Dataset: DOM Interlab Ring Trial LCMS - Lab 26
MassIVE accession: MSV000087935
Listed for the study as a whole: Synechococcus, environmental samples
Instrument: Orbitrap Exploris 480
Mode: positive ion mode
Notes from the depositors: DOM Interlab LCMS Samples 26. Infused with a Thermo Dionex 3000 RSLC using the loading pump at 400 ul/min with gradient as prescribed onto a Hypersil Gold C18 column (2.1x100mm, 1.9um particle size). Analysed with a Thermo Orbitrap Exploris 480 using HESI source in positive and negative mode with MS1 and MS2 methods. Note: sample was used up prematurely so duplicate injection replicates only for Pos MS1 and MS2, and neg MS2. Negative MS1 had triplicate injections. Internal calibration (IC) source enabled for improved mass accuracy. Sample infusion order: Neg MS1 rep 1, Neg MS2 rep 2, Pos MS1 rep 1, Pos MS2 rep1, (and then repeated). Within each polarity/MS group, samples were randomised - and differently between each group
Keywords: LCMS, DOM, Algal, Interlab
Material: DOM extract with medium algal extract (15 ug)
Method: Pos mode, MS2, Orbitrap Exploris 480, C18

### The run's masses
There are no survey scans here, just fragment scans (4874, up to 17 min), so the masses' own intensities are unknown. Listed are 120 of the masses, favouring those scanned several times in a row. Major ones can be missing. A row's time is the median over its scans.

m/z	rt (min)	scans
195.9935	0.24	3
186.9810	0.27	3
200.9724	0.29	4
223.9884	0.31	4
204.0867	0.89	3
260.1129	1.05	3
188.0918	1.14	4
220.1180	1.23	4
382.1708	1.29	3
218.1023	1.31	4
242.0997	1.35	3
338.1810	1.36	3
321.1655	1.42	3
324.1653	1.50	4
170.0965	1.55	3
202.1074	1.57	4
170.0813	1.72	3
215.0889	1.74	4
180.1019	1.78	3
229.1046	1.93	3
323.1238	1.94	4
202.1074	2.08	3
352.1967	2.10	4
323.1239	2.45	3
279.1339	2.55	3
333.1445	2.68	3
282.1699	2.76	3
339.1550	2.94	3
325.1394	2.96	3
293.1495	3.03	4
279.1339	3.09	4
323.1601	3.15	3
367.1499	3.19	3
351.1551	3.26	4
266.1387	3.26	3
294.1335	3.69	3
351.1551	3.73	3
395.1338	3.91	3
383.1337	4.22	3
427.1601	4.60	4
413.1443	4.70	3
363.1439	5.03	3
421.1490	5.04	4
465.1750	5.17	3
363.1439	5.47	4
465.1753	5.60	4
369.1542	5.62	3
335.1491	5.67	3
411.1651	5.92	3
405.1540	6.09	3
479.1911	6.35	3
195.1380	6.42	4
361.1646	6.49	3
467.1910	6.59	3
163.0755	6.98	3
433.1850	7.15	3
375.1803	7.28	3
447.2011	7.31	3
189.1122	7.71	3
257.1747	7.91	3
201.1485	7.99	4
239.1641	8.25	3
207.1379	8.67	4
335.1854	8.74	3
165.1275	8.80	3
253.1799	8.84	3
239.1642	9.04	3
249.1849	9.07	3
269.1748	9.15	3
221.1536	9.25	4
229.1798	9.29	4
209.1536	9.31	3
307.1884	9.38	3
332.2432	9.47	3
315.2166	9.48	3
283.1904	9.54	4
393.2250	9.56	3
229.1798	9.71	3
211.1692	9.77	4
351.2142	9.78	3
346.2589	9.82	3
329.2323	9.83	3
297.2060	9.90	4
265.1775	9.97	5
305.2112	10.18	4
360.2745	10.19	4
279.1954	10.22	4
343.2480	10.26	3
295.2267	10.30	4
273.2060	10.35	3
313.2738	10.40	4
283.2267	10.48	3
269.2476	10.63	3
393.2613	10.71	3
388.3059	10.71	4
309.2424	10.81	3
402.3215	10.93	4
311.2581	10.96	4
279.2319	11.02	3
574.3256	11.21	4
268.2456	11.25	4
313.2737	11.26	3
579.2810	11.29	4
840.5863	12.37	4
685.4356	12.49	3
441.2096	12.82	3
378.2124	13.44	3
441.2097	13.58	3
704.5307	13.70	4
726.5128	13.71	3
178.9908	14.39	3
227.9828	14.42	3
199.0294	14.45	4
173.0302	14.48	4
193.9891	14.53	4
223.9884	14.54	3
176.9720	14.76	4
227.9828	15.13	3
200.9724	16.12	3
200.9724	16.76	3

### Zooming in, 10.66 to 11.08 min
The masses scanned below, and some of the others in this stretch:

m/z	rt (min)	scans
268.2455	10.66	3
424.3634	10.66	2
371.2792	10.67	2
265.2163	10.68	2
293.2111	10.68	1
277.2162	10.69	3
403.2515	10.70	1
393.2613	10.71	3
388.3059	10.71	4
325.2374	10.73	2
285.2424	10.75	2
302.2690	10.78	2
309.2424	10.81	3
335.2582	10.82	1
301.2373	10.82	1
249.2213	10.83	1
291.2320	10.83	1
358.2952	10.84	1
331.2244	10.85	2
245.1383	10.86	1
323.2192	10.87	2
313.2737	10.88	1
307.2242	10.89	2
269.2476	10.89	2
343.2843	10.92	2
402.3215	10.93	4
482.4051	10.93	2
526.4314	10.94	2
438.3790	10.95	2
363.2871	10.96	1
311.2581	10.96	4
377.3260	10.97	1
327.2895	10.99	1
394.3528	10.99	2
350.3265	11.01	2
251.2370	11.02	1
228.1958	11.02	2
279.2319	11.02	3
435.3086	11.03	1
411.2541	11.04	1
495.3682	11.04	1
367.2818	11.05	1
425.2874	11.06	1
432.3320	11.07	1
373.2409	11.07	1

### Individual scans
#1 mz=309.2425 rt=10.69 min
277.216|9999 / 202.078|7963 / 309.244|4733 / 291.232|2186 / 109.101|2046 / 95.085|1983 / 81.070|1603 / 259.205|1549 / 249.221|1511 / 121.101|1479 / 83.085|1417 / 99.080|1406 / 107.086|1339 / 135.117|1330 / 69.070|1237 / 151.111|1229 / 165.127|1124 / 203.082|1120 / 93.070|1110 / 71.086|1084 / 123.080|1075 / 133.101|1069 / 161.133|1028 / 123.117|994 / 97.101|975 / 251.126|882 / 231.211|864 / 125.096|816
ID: Composition C19H33O3+; not identified further.

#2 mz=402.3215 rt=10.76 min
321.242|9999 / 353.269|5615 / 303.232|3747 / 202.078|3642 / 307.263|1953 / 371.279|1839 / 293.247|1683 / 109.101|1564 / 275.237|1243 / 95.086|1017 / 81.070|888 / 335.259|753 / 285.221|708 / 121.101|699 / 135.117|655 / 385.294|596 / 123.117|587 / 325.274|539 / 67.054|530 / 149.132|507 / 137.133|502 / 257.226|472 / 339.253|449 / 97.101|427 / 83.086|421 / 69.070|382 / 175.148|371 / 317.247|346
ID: Ion C22H44NO5+, likely [M+NH4]+ of C22H40O5; structure open.

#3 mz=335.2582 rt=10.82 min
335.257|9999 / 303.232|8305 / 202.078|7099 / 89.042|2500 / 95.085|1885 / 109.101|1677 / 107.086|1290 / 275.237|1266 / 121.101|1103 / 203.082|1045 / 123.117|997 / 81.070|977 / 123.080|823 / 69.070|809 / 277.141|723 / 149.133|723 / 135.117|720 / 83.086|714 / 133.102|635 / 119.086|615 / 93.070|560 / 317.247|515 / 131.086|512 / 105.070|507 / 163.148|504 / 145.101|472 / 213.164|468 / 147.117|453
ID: Composition C21H35O3+; not identified further.

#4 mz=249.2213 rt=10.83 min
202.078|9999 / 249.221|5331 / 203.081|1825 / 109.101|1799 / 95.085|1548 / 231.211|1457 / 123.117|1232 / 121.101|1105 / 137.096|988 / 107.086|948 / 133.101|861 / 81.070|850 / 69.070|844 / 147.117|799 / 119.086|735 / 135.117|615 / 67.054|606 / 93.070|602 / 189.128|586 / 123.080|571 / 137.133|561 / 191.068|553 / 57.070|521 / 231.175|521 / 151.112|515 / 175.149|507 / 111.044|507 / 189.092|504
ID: Mass differences fit H2O to 231.211. Ion C17H29O+, likely [M+H]+ of C17H28O; structure open.

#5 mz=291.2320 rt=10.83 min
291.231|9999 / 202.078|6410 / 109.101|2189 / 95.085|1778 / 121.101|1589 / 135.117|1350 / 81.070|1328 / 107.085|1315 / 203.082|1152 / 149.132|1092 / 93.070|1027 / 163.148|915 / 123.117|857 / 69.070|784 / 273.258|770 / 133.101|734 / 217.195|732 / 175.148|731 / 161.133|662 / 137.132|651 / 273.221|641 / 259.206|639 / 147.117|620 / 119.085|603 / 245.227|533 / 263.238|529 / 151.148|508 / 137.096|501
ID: Mass differences fit H2O to 273.221. Composition C19H31O2+; not identified further.

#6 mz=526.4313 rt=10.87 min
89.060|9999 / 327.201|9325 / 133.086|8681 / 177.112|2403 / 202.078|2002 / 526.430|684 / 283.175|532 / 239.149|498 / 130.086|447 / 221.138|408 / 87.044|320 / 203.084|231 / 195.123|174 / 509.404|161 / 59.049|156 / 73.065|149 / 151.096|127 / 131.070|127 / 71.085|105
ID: Ion C27H60NO8+, likely [M+NH4]+ of C27H56O8; structure open.
Candidates for C27H56O8 [M+NH4]+, with the chance of each:
- CCCCCCCCCCCCCOCCOCCOCCOCCOCCOCCOCCO (19%)
- CCCCCCCCCCCC(C)OCCOCCOCCOCCOCCOCCOCCO (in silico) (10%)
- none of these (71%)

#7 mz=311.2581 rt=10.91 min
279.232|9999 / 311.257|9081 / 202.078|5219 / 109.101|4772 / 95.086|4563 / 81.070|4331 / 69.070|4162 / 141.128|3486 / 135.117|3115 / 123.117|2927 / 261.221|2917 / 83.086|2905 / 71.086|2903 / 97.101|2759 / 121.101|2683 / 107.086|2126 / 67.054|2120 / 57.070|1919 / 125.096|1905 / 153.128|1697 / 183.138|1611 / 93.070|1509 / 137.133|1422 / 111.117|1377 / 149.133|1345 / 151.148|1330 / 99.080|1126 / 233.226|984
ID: Composition C19H35O3+; not identified further.

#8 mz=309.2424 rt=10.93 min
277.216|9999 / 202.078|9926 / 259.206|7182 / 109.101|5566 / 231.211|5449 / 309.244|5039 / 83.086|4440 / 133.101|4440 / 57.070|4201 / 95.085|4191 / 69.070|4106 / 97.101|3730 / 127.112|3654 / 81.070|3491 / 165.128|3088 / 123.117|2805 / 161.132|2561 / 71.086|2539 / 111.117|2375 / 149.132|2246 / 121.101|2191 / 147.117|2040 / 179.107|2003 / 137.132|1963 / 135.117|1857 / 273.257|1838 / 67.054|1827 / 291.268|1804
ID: Composition C19H33O3+; not identified further.

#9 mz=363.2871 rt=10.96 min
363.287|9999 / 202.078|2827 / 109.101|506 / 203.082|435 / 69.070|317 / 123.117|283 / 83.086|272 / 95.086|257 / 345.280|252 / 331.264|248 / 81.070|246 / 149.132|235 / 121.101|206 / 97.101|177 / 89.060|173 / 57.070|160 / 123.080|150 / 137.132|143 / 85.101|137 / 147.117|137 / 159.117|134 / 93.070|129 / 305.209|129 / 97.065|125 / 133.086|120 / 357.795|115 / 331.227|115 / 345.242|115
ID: Low-mass fragments fit 123.117 C9H15+, 109.101 C8H13+, 95.086 C7H11+, 83.086 C6H11+, 69.070 C5H9+. No formula scored well. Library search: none.

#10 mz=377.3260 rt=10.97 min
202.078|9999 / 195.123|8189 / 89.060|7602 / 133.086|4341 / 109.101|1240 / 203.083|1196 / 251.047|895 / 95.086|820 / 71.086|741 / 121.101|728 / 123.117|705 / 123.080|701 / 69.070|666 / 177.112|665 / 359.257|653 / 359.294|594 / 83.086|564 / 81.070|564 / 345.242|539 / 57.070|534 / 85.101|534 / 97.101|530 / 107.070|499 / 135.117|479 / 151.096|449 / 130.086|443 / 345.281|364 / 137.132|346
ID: Ion C21H45O5+, likely [M+H]+ of C21H44O5; structure open.

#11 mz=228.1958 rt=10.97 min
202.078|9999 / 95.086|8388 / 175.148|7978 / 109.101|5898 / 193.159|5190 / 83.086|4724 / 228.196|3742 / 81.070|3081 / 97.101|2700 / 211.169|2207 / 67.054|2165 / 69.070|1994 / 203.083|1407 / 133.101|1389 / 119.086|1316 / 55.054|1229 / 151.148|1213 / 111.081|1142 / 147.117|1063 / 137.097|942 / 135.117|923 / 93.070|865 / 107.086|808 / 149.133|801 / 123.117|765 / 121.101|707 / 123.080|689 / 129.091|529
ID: Mass differences fit NH3 to 211.169, H2O + NH3 to 193.159. Composition C13H26NO2+; not identified further.

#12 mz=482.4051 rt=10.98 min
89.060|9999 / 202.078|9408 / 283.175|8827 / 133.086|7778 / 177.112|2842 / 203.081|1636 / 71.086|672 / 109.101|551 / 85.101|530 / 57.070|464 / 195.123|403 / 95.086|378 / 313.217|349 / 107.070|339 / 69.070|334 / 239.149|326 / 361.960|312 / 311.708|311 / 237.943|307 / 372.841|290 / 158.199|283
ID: Ion C25H56NO7+, likely [M+NH4]+ of C25H52O7; structure open. Class: Organooxygen compounds.
Candidates for C25H52O7 [M+NH4]+, with the chance of each:
- CCCCCCCCCCCCCOCCOCCOCCOCCOCCOCCO (17%)
- CCCCCCCCCCCC(C)OCCOCCOCCOCCOCCOCCO (in silico) (6%)
- none of these (77%)

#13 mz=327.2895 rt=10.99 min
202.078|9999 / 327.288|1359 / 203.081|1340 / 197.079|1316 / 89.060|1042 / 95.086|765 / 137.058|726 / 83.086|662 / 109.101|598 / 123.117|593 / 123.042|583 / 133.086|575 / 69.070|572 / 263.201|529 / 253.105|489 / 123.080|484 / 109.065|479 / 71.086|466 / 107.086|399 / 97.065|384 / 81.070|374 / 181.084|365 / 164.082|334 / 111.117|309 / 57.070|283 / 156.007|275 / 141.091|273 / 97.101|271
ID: Composition C20H39O3+; not identified further. This ion alone may not settle the call. Some main peaks are unassigned, so the spectrum may be mixed.

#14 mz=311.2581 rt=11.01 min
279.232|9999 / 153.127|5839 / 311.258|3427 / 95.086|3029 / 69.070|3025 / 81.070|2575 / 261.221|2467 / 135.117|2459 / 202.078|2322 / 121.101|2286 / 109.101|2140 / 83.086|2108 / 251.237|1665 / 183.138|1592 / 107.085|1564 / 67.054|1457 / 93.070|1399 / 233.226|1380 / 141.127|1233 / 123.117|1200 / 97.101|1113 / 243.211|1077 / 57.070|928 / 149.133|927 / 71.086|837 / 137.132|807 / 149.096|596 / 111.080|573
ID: Mass differences fit CH4O to 279.232, C2H4O2 to 251.237. Tentatively the lipid FA 18:2;O methyl ester (C19H34O3, [M+H]+).

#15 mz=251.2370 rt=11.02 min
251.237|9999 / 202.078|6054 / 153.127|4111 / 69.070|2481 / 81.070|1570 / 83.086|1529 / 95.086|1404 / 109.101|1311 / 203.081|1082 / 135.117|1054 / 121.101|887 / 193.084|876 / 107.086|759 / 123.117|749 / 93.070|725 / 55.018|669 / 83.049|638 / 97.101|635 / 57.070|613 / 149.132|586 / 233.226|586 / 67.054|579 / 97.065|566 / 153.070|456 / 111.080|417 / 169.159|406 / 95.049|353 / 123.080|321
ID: Composition C17H31O+; not identified further.

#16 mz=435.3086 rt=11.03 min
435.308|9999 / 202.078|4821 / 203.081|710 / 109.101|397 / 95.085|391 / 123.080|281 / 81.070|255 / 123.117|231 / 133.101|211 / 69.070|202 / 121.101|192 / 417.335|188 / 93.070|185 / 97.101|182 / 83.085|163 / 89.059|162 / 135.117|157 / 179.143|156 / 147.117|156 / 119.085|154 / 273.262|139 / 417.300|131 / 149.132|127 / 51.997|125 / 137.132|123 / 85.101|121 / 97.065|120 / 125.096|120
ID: Ion formula probably C24H44NaO5+. This ion alone may not settle the call.

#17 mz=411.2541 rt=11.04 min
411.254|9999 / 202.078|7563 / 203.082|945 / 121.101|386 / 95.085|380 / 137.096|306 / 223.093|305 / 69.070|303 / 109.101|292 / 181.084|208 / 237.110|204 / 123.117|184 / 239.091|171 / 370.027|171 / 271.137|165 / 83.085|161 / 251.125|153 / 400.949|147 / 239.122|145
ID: Low-mass fragments fit 121.101 C9H13+, 95.085 C7H11+. No formula scored well. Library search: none.

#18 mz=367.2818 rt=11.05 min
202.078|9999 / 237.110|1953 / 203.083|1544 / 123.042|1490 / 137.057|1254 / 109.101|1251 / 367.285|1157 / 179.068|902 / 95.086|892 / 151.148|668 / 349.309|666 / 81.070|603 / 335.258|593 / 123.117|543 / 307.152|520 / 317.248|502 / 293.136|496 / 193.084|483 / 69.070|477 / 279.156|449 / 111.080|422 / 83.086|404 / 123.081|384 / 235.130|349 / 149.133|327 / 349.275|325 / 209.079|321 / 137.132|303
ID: Low-mass fragments fit 151.148 C11H19+, 123.117 C9H15+, 109.101 C8H13+, 95.086 C7H11+, 81.070 C6H9+. No formula scored well. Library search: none.

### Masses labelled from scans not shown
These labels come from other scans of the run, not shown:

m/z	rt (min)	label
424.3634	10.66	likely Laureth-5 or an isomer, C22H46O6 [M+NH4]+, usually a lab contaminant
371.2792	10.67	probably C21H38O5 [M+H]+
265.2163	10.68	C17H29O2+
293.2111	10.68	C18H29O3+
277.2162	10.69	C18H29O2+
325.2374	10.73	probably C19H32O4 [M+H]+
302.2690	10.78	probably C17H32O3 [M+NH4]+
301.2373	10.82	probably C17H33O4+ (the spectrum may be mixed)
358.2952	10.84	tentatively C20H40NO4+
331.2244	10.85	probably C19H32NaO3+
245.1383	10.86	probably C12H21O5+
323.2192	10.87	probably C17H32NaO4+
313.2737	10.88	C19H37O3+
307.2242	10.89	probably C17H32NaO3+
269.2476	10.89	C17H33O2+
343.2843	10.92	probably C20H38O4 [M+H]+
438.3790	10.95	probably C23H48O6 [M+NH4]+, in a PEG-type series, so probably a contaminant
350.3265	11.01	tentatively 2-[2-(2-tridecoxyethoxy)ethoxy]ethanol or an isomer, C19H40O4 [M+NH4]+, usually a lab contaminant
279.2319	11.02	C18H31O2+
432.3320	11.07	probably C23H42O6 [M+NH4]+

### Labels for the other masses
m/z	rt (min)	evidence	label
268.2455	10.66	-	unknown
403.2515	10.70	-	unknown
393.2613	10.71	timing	probably [M+Na]+ of the molecule that gives 371.2792 (C21H38O5)
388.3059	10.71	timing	probably [M+NH4]+ of the molecule that gives 371.2792 (C21H38O5)
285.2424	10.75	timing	probably [M+H]+ of the molecule that gives 302.2690 (C17H32O3)
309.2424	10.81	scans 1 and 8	C19H33O3+
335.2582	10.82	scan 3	C21H35O3+
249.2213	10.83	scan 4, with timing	probably [M+H-2H2O]+ of the molecule that gives 302.2690 (C17H32O3)
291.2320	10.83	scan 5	C19H31O2+
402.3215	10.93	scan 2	probably C22H40O5 [M+NH4]+
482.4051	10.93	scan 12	probably C25H52O7 [M+NH4]+, in a PEG-type series, so probably a contaminant
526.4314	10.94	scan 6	probably C27H56O8 [M+NH4]+, in a PEG-type series, so probably a contaminant
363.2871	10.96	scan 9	unknown
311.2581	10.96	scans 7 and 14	tentatively FA 18:2;O methyl ester, C19H34O3 [M+H]+
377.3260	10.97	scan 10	probably C21H44O5 [M+H]+
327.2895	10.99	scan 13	probably C20H39O3+ (the spectrum may be mixed)
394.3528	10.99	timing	probably [M+NH4]+ of the molecule that gives 377.3260 (C21H44O5)
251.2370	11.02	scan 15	C17H31O+
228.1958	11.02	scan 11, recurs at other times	C13H26NO2+ (perhaps background, or a peak's tail)
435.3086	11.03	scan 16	tentatively C24H44NaO5+
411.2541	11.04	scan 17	unknown
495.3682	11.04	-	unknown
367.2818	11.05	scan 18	unknown
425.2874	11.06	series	probably an ethoxylated polymer, one of a series with steps of C2H4O
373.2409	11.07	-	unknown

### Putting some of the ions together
- At 10.67 min, 3 masses probably come from one molecule, C21H38O5: 371.2792 [M+H]+, 393.2613 [M+Na]+ and 388.3059 [M+NH4]+.
- At 10.78 min, 3 masses probably come from one molecule, C17H32O3: 302.2690 [M+NH4]+, 285.2424 [M+H]+ and 249.2213 [M+H-2H2O]+.
- At 10.97 min, 2 masses probably come from one molecule, C21H44O5: 377.3260 [M+H]+ and 394.3528 [M+NH4]+.